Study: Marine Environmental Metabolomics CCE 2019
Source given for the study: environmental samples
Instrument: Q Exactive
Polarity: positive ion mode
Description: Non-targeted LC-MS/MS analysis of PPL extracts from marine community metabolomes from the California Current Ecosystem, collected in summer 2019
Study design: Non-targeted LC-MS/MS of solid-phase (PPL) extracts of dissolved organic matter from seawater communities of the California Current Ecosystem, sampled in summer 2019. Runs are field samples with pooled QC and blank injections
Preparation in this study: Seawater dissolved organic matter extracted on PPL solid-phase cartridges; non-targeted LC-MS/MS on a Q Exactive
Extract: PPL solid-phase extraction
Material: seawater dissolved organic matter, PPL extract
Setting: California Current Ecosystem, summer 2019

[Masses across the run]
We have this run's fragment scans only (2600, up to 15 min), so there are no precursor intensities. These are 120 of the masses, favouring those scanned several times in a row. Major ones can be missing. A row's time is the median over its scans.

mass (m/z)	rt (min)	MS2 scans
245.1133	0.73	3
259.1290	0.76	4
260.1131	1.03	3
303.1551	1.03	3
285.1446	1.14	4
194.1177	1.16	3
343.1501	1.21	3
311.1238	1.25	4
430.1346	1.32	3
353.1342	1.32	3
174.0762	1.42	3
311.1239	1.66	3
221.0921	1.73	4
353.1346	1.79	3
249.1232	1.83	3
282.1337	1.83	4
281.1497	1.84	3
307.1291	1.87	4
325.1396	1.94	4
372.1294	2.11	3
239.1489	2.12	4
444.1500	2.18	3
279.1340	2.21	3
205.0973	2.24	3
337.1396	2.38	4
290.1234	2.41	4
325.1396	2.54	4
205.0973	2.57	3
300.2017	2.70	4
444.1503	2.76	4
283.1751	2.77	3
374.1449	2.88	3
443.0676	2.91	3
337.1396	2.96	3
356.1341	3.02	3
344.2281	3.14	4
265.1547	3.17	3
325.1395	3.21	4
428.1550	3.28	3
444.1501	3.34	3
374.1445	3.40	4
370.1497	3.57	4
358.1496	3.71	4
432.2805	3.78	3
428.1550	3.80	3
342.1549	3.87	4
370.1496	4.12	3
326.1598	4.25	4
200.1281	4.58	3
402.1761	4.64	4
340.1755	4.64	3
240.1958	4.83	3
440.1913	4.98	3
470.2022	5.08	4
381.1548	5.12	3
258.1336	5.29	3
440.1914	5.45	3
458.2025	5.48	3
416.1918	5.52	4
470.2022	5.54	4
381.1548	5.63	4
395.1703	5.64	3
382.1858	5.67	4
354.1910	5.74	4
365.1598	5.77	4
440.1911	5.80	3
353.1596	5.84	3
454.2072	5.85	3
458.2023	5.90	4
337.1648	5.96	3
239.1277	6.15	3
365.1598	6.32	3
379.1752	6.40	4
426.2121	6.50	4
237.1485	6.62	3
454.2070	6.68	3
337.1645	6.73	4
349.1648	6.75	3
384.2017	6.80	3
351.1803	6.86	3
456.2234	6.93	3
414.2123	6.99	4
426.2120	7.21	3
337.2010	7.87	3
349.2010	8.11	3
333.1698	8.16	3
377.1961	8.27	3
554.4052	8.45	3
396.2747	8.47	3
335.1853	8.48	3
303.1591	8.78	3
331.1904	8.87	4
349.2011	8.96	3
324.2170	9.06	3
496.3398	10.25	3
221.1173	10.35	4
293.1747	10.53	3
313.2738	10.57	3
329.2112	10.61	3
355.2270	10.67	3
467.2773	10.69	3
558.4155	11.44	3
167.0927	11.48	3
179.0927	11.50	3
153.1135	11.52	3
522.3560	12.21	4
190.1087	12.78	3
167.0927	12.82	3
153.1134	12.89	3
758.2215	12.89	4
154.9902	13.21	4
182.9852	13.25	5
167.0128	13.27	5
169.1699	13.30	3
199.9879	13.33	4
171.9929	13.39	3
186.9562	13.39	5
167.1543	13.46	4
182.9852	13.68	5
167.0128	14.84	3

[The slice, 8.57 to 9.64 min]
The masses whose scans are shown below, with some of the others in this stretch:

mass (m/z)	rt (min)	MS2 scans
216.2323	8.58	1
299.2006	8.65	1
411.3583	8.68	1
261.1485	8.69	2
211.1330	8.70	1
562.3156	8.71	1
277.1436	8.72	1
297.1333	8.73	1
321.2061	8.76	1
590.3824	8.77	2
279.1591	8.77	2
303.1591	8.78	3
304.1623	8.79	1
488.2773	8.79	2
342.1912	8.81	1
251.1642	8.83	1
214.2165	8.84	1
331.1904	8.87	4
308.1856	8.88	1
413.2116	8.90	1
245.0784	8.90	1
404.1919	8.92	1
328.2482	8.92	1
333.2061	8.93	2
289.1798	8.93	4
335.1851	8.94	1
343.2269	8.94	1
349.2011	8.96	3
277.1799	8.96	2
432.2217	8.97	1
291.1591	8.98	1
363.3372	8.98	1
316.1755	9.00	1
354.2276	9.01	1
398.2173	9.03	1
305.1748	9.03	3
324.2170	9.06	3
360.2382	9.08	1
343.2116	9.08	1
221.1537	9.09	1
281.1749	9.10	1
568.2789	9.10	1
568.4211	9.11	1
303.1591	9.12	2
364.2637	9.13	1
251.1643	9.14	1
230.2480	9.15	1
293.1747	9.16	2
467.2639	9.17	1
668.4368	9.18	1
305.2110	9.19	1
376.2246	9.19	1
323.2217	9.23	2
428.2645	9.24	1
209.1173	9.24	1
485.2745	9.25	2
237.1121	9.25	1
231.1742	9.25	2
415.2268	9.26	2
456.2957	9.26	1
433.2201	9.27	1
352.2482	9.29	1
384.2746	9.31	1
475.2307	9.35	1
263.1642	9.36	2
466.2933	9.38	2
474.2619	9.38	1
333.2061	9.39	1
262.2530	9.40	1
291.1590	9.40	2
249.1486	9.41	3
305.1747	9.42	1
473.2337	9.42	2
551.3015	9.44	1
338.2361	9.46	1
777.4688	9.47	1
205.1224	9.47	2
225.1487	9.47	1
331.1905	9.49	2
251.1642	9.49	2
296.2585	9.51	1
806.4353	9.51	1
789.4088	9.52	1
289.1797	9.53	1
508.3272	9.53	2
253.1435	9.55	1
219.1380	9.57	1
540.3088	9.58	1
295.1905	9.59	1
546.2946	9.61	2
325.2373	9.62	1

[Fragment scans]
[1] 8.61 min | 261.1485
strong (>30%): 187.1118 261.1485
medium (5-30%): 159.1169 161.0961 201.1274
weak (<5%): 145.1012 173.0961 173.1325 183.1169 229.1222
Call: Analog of Leucodin (CC1=C2C(=O)CC(C)=C2C2OC(=O)C(C)C2CC1); mass difference +14.0157, +CH2. Ion C16H21O3+, neutral C16H20O3. Treat the relationship as a lead only.
Peaks:
  m/z 159.1169 C12H15+
  m/z 161.0961 C11H13O+
  m/z 173.0961 C12H13O+ loss of C4H8O2
  m/z 173.1325 C13H17+ loss of C3H4O3
  m/z 183.1169 C14H15+ loss of C2H6O3
  m/z 187.1118 C13H15O+ loss of C3H6O2
  m/z 201.1274 C14H17O+ loss of C2H4O2
  m/z 229.1222 C15H17O2+ loss of CH4O
  m/z 261.1485 C16H21O3+ (precursor)

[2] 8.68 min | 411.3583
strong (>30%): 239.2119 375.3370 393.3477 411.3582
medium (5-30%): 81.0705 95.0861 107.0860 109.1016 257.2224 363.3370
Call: Composition C24H47N2O3+; not identified further. Estimated probability 0.97.
Peaks:
  m/z 81.0705 C6H9+
  m/z 95.0861 C7H11+
  m/z 107.0860 C8H11+
  m/z 109.1016 C8H13+
  m/z 239.2119 C14H27N2O+
  m/z 257.2224 C14H29N2O2+
  m/z 363.3370 C23H43N2O+ loss of CH4O2
  m/z 375.3370 C24H43N2O+ loss of 2 H2O
  m/z 393.3477 C24H45N2O2+ loss of H2O
  m/z 411.3582 C24H47N2O3+ (precursor)

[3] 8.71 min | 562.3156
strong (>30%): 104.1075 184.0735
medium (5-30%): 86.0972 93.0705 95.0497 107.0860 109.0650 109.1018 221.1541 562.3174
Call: Candidate ion formulas, none certain: C34H44NO6+ 0.74; C27H49NO9P+ 0.18. Assuming C34H44NO6+: fragments: 221.1541 C14H21O2+, 109.1018 C8H13+, 109.0650 C7H9O+, 107.0860 C8H11+, 104.1075 C5H14NO+, 95.0497 C6H7O+, 93.0705 C7H9+, 86.0972 C5H12N+.

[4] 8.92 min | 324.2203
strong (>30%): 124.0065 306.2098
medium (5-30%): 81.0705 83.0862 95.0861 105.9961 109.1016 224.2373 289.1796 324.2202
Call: Likely formula C15H33NO4S ([M+H]+, ion C15H34NO4S+). Estimated probability 0.97.
Peaks:
  m/z 81.0705 C6H9+
  m/z 83.0862 C6H11+
  m/z 95.0861 C7H11+
  m/z 105.9961 C2H4NO2S+
  m/z 109.1016 C8H13+
  m/z 124.0065 C2H6NO3S+
  m/z 224.2373 C15H30N+
  m/z 306.2098 C15H32NO3S+ loss of H2O
  m/z 324.2202 C15H34NO4S+ (precursor)
Possible structures for C15H33NO4S [M+H]+ (probability):
  CCCCCCCCCCCCC(O)C(N)CS(=O)(=O)O (in silico) (0.13)
  CC(C)CCCCCCCCCC(O)C(N)CS(=O)(=O)O (in silico) (0.03)
  other (0.84)

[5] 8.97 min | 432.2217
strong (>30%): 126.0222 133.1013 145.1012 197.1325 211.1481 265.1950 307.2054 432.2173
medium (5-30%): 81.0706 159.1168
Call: By mass alone: 159.1168 C12H15+.

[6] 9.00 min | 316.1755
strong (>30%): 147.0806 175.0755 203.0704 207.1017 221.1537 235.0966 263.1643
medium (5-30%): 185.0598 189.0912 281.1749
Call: Likely formula C15H22O6 ([M+NH4]+, ion C15H26NO6+). Estimated probability 0.95.
Peaks:
  m/z 147.0806 C10H11O+
  m/z 185.0598 C12H9O2+
  m/z 189.0912 C12H13O2+
  m/z 203.0704 C12H11O3+
  m/z 207.1017 C12H15O3+
  m/z 221.1537 C14H21O2+ loss of CH5NO4
  m/z 235.0966 C13H15O4+

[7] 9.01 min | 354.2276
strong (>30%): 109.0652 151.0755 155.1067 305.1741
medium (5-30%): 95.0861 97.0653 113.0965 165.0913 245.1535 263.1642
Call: Likely formula C19H28O5 ([M+NH4]+, ion C19H32NO5+). Estimated probability 0.98.
Peaks:
  m/z 95.0861 C7H11+
  m/z 97.0653 C6H9O+
  m/z 109.0652 C7H9O+
  m/z 113.0965 C7H13O+
  m/z 151.0755 C9H11O2+
  m/z 155.1067 C9H15O2+
  m/z 165.0913 C10H13O2+
  m/z 245.1535 C16H21O2+
  m/z 263.1642 C16H23O3+ loss of C3H9NO2

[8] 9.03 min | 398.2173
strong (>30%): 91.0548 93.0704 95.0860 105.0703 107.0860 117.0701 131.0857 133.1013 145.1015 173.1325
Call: Likely formula C20H28O7 ([M+NH4]+, ion C20H32NO7+). Estimated probability 0.95.
Peaks:
  m/z 91.0548 C7H7+
  m/z 93.0704 C7H9+
  m/z 95.0860 C7H11+
  m/z 105.0703 C8H9+
  m/z 107.0860 C8H11+
  m/z 117.0701 C9H9+
  m/z 131.0857 C10H11+
  m/z 173.1325 C13H17+

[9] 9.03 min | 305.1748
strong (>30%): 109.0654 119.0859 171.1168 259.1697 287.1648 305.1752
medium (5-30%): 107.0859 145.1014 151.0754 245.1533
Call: Composition C18H25O4+; not identified further. Estimated probability 1.00.
Peaks:
  m/z 107.0859 C8H11+
  m/z 109.0654 C7H9O+
  m/z 119.0859 C9H11+
  m/z 151.0754 C9H11O2+
  m/z 171.1168 C13H15+
  m/z 245.1533 C16H21O2+ loss of C2H4O2
  m/z 259.1697 C17H23O2+ loss of CH2O2
  m/z 287.1648 C18H23O3+ loss of H2O
  m/z 305.1752 C18H25O4+ (precursor)

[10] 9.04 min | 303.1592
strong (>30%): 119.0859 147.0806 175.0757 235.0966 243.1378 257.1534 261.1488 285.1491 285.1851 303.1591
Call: Composition C18H23O4+; not identified further. Estimated probability 0.98.
Peaks:
  m/z 119.0859 C9H11+
  m/z 147.0806 C10H11O+
  m/z 175.0757 C11H11O2+
  m/z 235.0966 C13H15O4+ loss of C5H8
  m/z 243.1378 C16H19O2+ loss of C2H4O2
  m/z 257.1534 C17H21O2+ loss of CH2O2
  m/z 261.1488 C16H21O3+ loss of C2H2O
  m/z 285.1491 C18H21O3+ loss of H2O
  m/z 303.1591 C18H23O4+ (precursor)

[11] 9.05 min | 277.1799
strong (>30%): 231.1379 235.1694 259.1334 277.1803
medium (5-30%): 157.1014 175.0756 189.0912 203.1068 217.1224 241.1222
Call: Composition C17H25O3+; not identified further. Estimated probability 0.99.
Peaks:
  m/z 157.1014 C12H13+
  m/z 175.0756 C11H11O2+
  m/z 189.0912 C12H13O2+ loss of C5H12O
  m/z 203.1068 C13H15O2+ loss of C4H10O
  m/z 217.1224 C14H17O2+ loss of C3H8O
  m/z 231.1379 C15H19O2+ loss of C2H6O
  m/z 235.1694 C15H23O2+ loss of C2H2O
  m/z 277.1803 C17H25O3+ (precursor)

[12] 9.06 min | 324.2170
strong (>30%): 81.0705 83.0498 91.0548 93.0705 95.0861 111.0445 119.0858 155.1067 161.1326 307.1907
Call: Composition C18H30NO4+; not identified further. Estimated probability 0.99.
Peaks:
  m/z 81.0705 C6H9+
  m/z 83.0498 C5H7O+
  m/z 91.0548 C7H7+
  m/z 93.0705 C7H9+
  m/z 95.0861 C7H11+
  m/z 111.0445 C6H7O2+
  m/z 119.0858 C9H11+
  m/z 155.1067 C9H15O2+
  m/z 161.1326 C12H17+
  m/z 307.1907 C18H27O4+ loss of NH3

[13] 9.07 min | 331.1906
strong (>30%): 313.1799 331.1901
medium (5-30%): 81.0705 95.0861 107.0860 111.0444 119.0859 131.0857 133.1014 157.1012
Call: Composition C20H27O4+; not identified further. Estimated probability 1.00.
Peaks:
  m/z 81.0705 C6H9+
  m/z 95.0861 C7H11+
  m/z 107.0860 C8H11+
  m/z 111.0444 C6H7O2+
  m/z 119.0859 C9H11+
  m/z 131.0857 C10H11+
  m/z 157.1012 C12H13+
  m/z 313.1799 C20H25O3+ loss of H2O
  m/z 331.1901 C20H27O4+ (precursor)

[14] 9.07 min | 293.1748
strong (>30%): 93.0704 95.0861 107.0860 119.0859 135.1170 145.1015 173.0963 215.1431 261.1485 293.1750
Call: Composition C17H25O4+; not identified further. Estimated probability 1.00.
Peaks:
  m/z 93.0704 C7H9+
  m/z 95.0861 C7H11+
  m/z 107.0860 C8H11+
  m/z 119.0859 C9H11+
  m/z 135.1170 C10H15+
  m/z 173.0963 C12H13O+
  m/z 215.1431 C15H19O+ loss of C2H6O3
  m/z 261.1485 C16H21O3+ loss of CH4O
  m/z 293.1750 C17H25O4+ (precursor)

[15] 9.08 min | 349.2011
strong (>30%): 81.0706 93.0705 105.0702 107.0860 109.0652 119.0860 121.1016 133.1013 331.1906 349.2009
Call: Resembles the [M+H]+ spectrum of 4-Androsten-11beta-ol-3,17-dione (CC12CC(O)C3C(CCC4=CC(=O)CCC43C)C1CCC2=O, m/z 303.1955); the precursor differs by +CH2O2. That gives C20H28O5 ([M+H]+). The link is tentative.
Peaks:
  m/z 81.0706 C6H9+
  m/z 93.0705 C7H9+
  m/z 105.0702 C8H9+
  m/z 107.0860 C8H11+
  m/z 109.0652 C7H9O+
  m/z 119.0860 C9H11+
  m/z 349.2009 C20H29O5+ (precursor)

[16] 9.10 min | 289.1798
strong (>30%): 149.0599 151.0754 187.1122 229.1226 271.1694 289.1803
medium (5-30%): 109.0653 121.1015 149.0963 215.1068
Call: Composition C18H25O3+; not identified further. Estimated probability 1.00.
Peaks:
  m/z 109.0653 C7H9O+
  m/z 149.0599 C9H9O2+
  m/z 149.0963 C10H13O+
  m/z 151.0754 C9H11O2+
  m/z 187.1122 C13H15O+
  m/z 215.1068 C14H15O2+ loss of C4H10O
  m/z 229.1226 C15H17O2+ loss of C3H8O
  m/z 271.1694 C18H23O2+ loss of H2O
  m/z 289.1803 C18H25O3+ (precursor)

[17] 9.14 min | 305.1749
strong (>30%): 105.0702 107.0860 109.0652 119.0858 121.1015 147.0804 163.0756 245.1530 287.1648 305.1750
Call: Level 3: related to the [M+H]+ ion of parthenolide, C=C1C(=O)OC2C1CCC(C)=CCCC1(C)OC21, with +C3H4O (+56.0262 Da). Ion C18H25O4+, neutral C18H24O4. The link is tentative.
Peaks:
  m/z 105.0702 C8H9+
  m/z 107.0860 C8H11+
  m/z 109.0652 C7H9O+
  m/z 119.0858 C9H11+
  m/z 147.0804 C10H11O+
  m/z 287.1648 C18H23O3+ loss of H2O
  m/z 305.1750 C18H25O4+ (precursor)

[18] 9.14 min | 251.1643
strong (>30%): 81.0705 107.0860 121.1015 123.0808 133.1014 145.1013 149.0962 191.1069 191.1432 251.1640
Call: Likely formula C15H22O3 ([M+H]+, ion C15H23O3+). Estimated probability 0.85.
Peaks:
  m/z 81.0705 C6H9+
  m/z 107.0860 C8H11+
  m/z 123.0808 C8H11O+
  m/z 149.0962 C10H13O+
  m/z 191.1069 C12H15O2+ loss of C3H8O
  m/z 191.1432 C13H19O+ loss of C2H4O2
  m/z 251.1640 C15H23O3+ (precursor)

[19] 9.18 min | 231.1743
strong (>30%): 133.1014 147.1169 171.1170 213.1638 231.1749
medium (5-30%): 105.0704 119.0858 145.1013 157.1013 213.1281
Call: Composition C16H23O+; not identified further. Estimated probability 1.00.
Peaks:
  m/z 105.0704 C8H9+
  m/z 119.0858 C9H11+
  m/z 147.1169 C11H15+ loss of C5H8O
  m/z 157.1013 C12H13+ loss of C4H10O
  m/z 171.1170 C13H15+ loss of C3H8O
  m/z 213.1638 C16H21+ loss of H2O
  m/z 231.1749 C16H23O+ (precursor)

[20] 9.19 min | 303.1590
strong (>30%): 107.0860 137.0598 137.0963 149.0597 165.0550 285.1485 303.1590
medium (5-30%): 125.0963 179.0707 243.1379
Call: Composition C18H23O4+; not identified further. Estimated probability 1.00.
Peaks:
  m/z 107.0860 C8H11+
  m/z 125.0963 C8H13O+
  m/z 137.0598 C8H9O2+
  m/z 137.0963 C9H13O+
  m/z 149.0597 C9H9O2+
  m/z 165.0550 C9H9O3+
  m/z 179.0707 C10H11O3+
  m/z 243.1379 C16H19O2+ loss of C2H4O2
  m/z 285.1485 C18H21O3+ loss of H2O
  m/z 303.1590 C18H23O4+ (precursor)

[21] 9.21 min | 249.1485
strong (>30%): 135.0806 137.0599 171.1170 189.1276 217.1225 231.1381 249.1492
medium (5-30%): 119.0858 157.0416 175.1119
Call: Likely formula C15H20O3 ([M+H]+, ion C15H21O3+). Estimated probability 0.76.
Peaks:
  m/z 119.0858 C9H11+
  m/z 135.0806 C9H11O+
  m/z 137.0599 C8H9O2+
  m/z 171.1170 C13H15+ loss of C2H6O3
  m/z 175.1119 C12H15O+ loss of C3H6O2
  m/z 189.1276 C13H17O+ loss of C2H4O2
  m/z 217.1225 C14H17O2+ loss of CH4O
  m/z 231.1381 C15H19O2+ loss of H2O
  m/z 249.1492 C15H21O3+ (precursor)

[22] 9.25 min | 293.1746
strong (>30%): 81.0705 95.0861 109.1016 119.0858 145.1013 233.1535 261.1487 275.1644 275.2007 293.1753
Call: Composition C17H25O4+; not identified further. Estimated probability 1.00.
Peaks:
  m/z 81.0705 C6H9+
  m/z 95.0861 C7H11+
  m/z 109.1016 C8H13+
  m/z 119.0858 C9H11+
  m/z 233.1535 C15H21O2+ loss of C2H4O2
  m/z 261.1487 C16H21O3+ loss of CH4O
  m/z 275.1644 C17H23O3+ loss of H2O
  m/z 293.1753 C17H25O4+ (precursor)

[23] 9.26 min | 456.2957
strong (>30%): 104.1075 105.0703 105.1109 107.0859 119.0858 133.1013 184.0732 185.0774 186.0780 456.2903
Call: By mass alone: 119.0858 C9H11+, 107.0859 C8H11+, 105.0703 C8H9+, 104.1075 C5H14NO+.

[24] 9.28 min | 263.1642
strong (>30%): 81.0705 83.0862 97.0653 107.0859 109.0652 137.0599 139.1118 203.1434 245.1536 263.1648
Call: Composition C16H23O3+; not identified further. Estimated probability 1.00.
Peaks:
  m/z 81.0705 C6H9+
  m/z 83.0862 C6H11+
  m/z 97.0653 C6H9O+
  m/z 107.0859 C8H11+
  m/z 109.0652 C7H9O+
  m/z 137.0599 C8H9O2+
  m/z 139.1118 C9H15O+
  m/z 203.1434 C14H19O+ loss of C2H4O2
  m/z 245.1536 C16H21O2+ loss of H2O
  m/z 263.1648 C16H23O3+ (precursor)

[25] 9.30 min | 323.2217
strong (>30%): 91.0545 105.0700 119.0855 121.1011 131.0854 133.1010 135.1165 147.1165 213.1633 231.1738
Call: Composition C19H31O4+; not identified further. Estimated probability 1.00.
Peaks:
  m/z 91.0545 C7H7+
  m/z 105.0700 C8H9+
  m/z 119.0855 C9H11+
  m/z 131.0854 C10H11+
  m/z 135.1165 C10H15+
  m/z 147.1165 C11H15+

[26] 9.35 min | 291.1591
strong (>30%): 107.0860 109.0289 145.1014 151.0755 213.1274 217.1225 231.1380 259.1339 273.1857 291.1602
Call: Likely formula C17H22O4 ([M+H]+, ion C17H23O4+). Estimated probability 0.70.
Peaks:
  m/z 107.0860 C8H11+
  m/z 109.0289 C6H5O2+
  m/z 151.0755 C9H11O2+
  m/z 213.1274 C15H17O+ loss of C2H6O3
  m/z 217.1225 C14H17O2+ loss of C3H6O2
  m/z 231.1380 C15H19O2+ loss of C2H4O2
  m/z 259.1339 C16H19O3+ loss of CH4O
  m/z 291.1602 C17H23O4+ (precursor)
Possible structures for C17H22O4 [M+H]+ (probability):
  COC(=O)C1(C)CCCC2(C)c3cc(=O)occ3CCC12 (0.23)
  other (0.77)

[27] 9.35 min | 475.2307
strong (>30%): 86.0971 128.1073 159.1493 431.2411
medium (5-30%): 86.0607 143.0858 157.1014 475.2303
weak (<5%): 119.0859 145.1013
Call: Losses from the precursor: CO2 to 431.2411. By mass alone: 159.1493 C8H19N2O+, 157.1014 C12H13+, 143.0858 C11H11+, 128.1073 C7H14NO+, 86.0971 C5H12N+, 86.0607 C4H8NO+.

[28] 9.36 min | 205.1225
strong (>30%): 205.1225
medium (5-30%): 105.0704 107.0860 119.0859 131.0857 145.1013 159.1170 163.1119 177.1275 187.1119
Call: Composition C13H17O2+; not identified further. Estimated probability 1.00.
Peaks:
  m/z 105.0704 C8H9+
  m/z 107.0860 C8H11+ loss of C5H6O2
  m/z 119.0859 C9H11+ loss of C4H6O2
  m/z 131.0857 C10H11+ loss of C3H6O2
  m/z 159.1170 C12H15+ loss of CH2O2
  m/z 163.1119 C11H15O+ loss of C2H2O
  m/z 177.1275 C12H17O+ loss of CO
  m/z 187.1119 C13H15O+ loss of H2O
  m/z 205.1225 C13H17O2+ (precursor)

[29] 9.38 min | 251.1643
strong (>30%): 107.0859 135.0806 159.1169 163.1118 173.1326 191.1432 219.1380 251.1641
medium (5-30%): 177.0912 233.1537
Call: Likely formula C15H22O3 ([M+H]+, ion C15H23O3+). Estimated probability 0.97.
Peaks:
  m/z 107.0859 C8H11+
  m/z 135.0806 C9H11O+
  m/z 159.1169 C12H15+ loss of C3H8O3
  m/z 163.1118 C11H15O+ loss of C4H8O2
  m/z 173.1326 C13H17+ loss of C2H6O3
  m/z 177.0912 C11H13O2+ loss of C4H10O
  m/z 191.1432 C13H19O+ loss of C2H4O2
  m/z 219.1380 C14H19O2+ loss of CH4O
  m/z 233.1537 C15H21O2+ loss of H2O
  m/z 251.1641 C15H23O3+ (precursor)

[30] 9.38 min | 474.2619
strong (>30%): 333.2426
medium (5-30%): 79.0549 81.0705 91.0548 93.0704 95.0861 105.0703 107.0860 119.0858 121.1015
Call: [M+H]+ of LPE 18:4, C23H40NO7P (rule-based lipid annotation). The chain is known only by its carbons and double bonds.
Peaks:
  m/z 79.0549 C6H7+
  m/z 81.0705 C6H9+
  m/z 91.0548 C7H7+
  m/z 93.0704 C7H9+
  m/z 95.0861 C7H11+
  m/z 105.0703 C8H9+
  m/z 107.0860 C8H11+
  m/z 119.0858 C9H11+
  m/z 333.2426 C21H33O3+

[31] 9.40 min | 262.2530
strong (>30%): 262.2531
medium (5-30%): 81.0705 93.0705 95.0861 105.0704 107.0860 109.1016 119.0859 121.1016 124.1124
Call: Composition C18H32N+; not identified further. Estimated probability 1.00.
Peaks:
  m/z 81.0705 C6H9+
  m/z 93.0705 C7H9+
  m/z 95.0861 C7H11+
  m/z 105.0704 C8H9+
  m/z 107.0860 C8H11+
  m/z 109.1016 C8H13+
  m/z 119.0859 C9H11+
  m/z 124.1124 C8H14N+
  m/z 262.2531 C18H32N+ (precursor)

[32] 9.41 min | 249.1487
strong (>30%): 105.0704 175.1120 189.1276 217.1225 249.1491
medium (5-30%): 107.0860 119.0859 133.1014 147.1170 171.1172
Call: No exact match. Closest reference: a known compound, COC(=O)C1=CC(O)C23OOC1CC2(C)CCC3C(C)C ([M+H-2H2O]+ 261.1485), shifted by -12.0000 (-C). Ion formula C15H21O3+. The link is tentative.
Peaks:
  m/z 105.0704 C8H9+
  m/z 107.0860 C8H11+
  m/z 119.0859 C9H11+
  m/z 147.1170 C11H15+
  m/z 171.1172 C13H15+ loss of C2H6O3
  m/z 175.1120 C12H15O+ loss of C3H6O2
  m/z 189.1276 C13H17O+ loss of C2H4O2
  m/z 217.1225 C14H17O2+ loss of CH4O
  m/z 249.1491 C15H21O3+ (precursor)

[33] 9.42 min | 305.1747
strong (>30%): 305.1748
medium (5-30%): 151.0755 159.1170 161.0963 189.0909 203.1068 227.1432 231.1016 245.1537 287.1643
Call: Composition C18H25O4+; not identified further. Estimated probability 1.00.
Peaks:
  m/z 151.0755 C9H11O2+
  m/z 159.1170 C12H15+
  m/z 161.0963 C11H13O+
  m/z 189.0909 C12H13O2+
  m/z 203.1068 C13H15O2+
  m/z 227.1432 C16H19O+ loss of C2H6O3
  m/z 231.1016 C14H15O3+ loss of C4H10O
  m/z 245.1537 C16H21O2+ loss of C2H4O2
  m/z 287.1643 C18H23O3+ loss of H2O
  m/z 305.1748 C18H25O4+ (precursor)

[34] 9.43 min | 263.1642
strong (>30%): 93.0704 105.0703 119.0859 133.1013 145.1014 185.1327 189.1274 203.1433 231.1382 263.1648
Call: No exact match. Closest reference: Damsin, C=C1C(=O)OC2C1CCC(C)C1CCC(=O)C12C ([M+H]+ 249.1485), shifted by +14.0157 (+CH2). So [M+H]+ of C16H22O3. Reads as one more CH2 (methylated form or homolog). The link is tentative.
Peaks:
  m/z 93.0704 C7H9+
  m/z 105.0703 C8H9+
  m/z 119.0859 C9H11+
  m/z 185.1327 C14H17+ loss of C2H6O3
  m/z 189.1274 C13H17O+ loss of C3H6O2
  m/z 203.1433 C14H19O+ loss of C2H4O2
  m/z 231.1382 C15H19O2+ loss of CH4O
  m/z 263.1648 C16H23O3+ (precursor)

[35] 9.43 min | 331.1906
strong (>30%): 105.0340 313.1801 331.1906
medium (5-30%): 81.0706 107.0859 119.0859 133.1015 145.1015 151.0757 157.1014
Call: Composition C20H27O4+; not identified further. Estimated probability 1.00.
Peaks:
  m/z 81.0706 C6H9+
  m/z 105.0340 C7H5O+
  m/z 107.0859 C8H11+
  m/z 119.0859 C9H11+
  m/z 151.0757 C9H11O2+
  m/z 157.1014 C12H13+
  m/z 313.1801 C20H25O3+ loss of H2O
  m/z 331.1906 C20H27O4+ (precursor)

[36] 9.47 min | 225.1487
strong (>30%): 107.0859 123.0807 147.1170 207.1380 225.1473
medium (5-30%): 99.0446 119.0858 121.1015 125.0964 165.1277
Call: Likely formula C13H20O3 ([M+H]+, ion C13H21O3+). Estimated probability 0.94.
Peaks:
  m/z 99.0446 C5H7O2+
  m/z 107.0859 C8H11+
  m/z 119.0858 C9H11+
  m/z 123.0807 C8H11O+
  m/z 125.0964 C8H13O+
  m/z 147.1170 C11H15+ loss of C2H6O3
  m/z 165.1277 C11H17O+ loss of C2H4O2
  m/z 207.1380 C13H19O2+ loss of H2O
  m/z 225.1473 C13H21O3+ (precursor)

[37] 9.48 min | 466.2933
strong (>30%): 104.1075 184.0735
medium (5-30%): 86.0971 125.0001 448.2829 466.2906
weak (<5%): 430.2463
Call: [M+H]+ of LPC 14:1, C22H44NO7P (rule-based lipid annotation). The chain is known only by its carbons and double bonds.
Peaks:
  m/z 86.0971 C5H12N+
  m/z 104.1075 C5H14NO+
  m/z 125.0001 C2H6O4P+
  m/z 184.0735 C5H15NO4P+
  m/z 448.2829 C22H43NO6P+ loss of H2O
  m/z 466.2906 C22H45NO7P+ (precursor)

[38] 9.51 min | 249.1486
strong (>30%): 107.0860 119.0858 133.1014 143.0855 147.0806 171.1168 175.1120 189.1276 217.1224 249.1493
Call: Composition C15H21O3+; not identified further. Estimated probability 1.00.
Peaks:
  m/z 107.0860 C8H11+
  m/z 119.0858 C9H11+
  m/z 143.0855 C11H11+
  m/z 147.0806 C10H11O+
  m/z 171.1168 C13H15+ loss of C2H6O3
  m/z 175.1120 C12H15O+ loss of C3H6O2
  m/z 189.1276 C13H17O+ loss of C2H4O2
  m/z 217.1224 C14H17O2+ loss of CH4O
  m/z 249.1493 C15H21O3+ (precursor)

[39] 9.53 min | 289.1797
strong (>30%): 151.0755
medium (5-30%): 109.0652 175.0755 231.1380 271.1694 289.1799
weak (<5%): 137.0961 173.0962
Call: Composition C18H25O3+; not identified further. Estimated probability 1.00.
Peaks:
  m/z 109.0652 C7H9O+
  m/z 137.0961 C9H13O+
  m/z 151.0755 C9H11O2+
  m/z 173.0962 C12H13O+
  m/z 175.0755 C11H11O2+
  m/z 231.1380 C15H19O2+ loss of C3H6O
  m/z 271.1694 C18H23O2+ loss of H2O
  m/z 289.1799 C18H25O3+ (precursor)

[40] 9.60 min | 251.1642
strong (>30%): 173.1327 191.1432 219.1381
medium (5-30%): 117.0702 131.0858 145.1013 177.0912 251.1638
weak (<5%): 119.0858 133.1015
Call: Composition C15H23O3+; not identified further. Estimated probability 1.00.
Peaks:
  m/z 117.0702 C9H9+
  m/z 119.0858 C9H11+
  m/z 131.0858 C10H11+
  m/z 173.1327 C13H17+ loss of C2H6O3
  m/z 177.0912 C11H13O2+ loss of C4H10O
  m/z 191.1432 C13H19O+ loss of C2H4O2
  m/z 219.1381 C14H19O2+ loss of CH4O
  m/z 251.1638 C15H23O3+ (precursor)

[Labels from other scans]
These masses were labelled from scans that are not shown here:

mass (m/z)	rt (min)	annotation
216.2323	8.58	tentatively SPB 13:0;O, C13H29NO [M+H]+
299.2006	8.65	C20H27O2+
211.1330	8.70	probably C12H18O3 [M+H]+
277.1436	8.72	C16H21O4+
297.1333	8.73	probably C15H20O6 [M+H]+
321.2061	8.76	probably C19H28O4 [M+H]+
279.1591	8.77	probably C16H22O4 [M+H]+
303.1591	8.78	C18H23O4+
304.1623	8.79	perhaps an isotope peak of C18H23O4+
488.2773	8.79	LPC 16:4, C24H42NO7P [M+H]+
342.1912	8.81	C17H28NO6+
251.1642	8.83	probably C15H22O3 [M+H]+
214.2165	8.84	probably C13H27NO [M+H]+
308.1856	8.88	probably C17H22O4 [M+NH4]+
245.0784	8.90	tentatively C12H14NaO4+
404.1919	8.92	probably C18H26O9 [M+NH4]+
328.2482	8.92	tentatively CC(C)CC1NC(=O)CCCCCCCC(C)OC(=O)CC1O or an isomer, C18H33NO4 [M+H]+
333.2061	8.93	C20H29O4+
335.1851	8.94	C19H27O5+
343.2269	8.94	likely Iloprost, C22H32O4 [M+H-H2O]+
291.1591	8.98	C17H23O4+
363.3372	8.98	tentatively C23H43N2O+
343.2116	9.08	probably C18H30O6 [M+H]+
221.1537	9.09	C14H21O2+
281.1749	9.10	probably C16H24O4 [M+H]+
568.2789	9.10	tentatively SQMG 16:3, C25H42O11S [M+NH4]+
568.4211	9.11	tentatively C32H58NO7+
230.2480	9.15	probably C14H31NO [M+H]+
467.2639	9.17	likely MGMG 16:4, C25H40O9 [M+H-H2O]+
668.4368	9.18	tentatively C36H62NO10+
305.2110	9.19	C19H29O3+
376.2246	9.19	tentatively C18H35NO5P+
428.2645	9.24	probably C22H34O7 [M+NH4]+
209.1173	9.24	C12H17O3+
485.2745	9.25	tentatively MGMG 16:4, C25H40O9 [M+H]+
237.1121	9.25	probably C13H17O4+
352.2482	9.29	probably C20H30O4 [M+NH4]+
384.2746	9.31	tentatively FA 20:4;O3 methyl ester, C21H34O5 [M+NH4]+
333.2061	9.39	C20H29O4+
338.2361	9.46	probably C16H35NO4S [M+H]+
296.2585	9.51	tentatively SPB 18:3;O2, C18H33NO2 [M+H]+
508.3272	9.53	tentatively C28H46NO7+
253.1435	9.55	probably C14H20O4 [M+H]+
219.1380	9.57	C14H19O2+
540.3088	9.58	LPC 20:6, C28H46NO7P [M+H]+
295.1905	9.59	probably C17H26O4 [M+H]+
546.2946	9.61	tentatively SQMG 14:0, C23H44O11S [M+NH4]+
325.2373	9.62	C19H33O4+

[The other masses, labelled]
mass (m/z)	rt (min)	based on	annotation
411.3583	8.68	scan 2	C24H47N2O3+
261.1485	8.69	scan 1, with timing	probably [M+H-H2O]+ of the molecule that gives 279.1591 (C16H22O4)
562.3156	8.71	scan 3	unassigned
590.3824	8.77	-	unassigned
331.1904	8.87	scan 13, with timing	probably [M+H-H2O]+ of the molecule that gives 349.2011 (C20H28O5)
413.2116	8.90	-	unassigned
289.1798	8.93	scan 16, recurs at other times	C18H25O3+ (perhaps background, or a peak's tail)
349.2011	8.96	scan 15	probably C20H28O5 [M+H]+
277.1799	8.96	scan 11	C17H25O3+
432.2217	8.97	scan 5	unassigned
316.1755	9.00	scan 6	probably C15H22O6 [M+NH4]+
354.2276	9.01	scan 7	probably C19H28O5 [M+NH4]+
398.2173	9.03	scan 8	probably C20H28O7 [M+NH4]+
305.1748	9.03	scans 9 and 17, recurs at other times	probably C18H24O4 [M+H]+ (perhaps background, or a peak's tail)
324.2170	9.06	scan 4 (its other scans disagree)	probably C15H33NO4S [M+H]+
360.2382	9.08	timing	probably [M+NH4]+ of the molecule that gives 343.2116 (C18H30O6)
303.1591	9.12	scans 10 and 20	C18H23O4+
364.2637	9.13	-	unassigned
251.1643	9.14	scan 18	probably C15H22O3 [M+H]+
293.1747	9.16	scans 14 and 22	C17H25O4+
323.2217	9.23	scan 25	C19H31O4+
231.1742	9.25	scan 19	C16H23O+
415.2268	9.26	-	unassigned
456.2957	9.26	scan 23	unassigned
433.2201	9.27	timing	probably [M+Na]+ of the molecule that gives 428.2645 (C22H34O7)
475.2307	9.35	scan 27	unassigned
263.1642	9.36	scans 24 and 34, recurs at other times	probably C16H22O3 [M+H]+ (perhaps background, or a peak's tail)
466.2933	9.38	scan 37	LPC 14:1, C22H44NO7P [M+H]+
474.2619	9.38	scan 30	LPE 18:4, C23H40NO7P [M+H]+
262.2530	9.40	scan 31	C18H32N+
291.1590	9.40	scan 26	probably C17H22O4 [M+H]+
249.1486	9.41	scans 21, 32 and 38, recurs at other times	probably C15H20O3 [M+H]+ (perhaps background, or a peak's tail)
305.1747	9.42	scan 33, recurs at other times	C18H25O4+ (perhaps background, or a peak's tail)
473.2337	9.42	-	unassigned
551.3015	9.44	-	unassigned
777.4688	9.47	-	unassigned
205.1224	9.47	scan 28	C13H17O2+
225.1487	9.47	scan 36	probably C13H20O3 [M+H]+
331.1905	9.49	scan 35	C20H27O4+
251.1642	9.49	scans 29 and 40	probably C15H22O3 [M+H]+
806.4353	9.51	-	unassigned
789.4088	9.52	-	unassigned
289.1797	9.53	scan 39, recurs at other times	C18H25O3+ (perhaps background, or a peak's tail)

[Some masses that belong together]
- At 8.77 min, 2 masses probably come from one molecule, C16H22O4: 279.1591 [M+H]+ and 261.1485 [M+H-H2O]+.
- At 8.96 min, 2 masses probably come from one molecule, C20H28O5: 349.2011 [M+H]+ and 331.1904 [M+H-H2O]+.
- At 9.08 min, 2 masses probably come from one molecule, C18H30O6: 343.2116 [M+H]+ and 360.2382 [M+NH4]+.
- At 9.24 min, 2 masses probably come from one molecule, C22H34O7: 428.2645 [M+NH4]+ and 433.2201 [M+Na]+.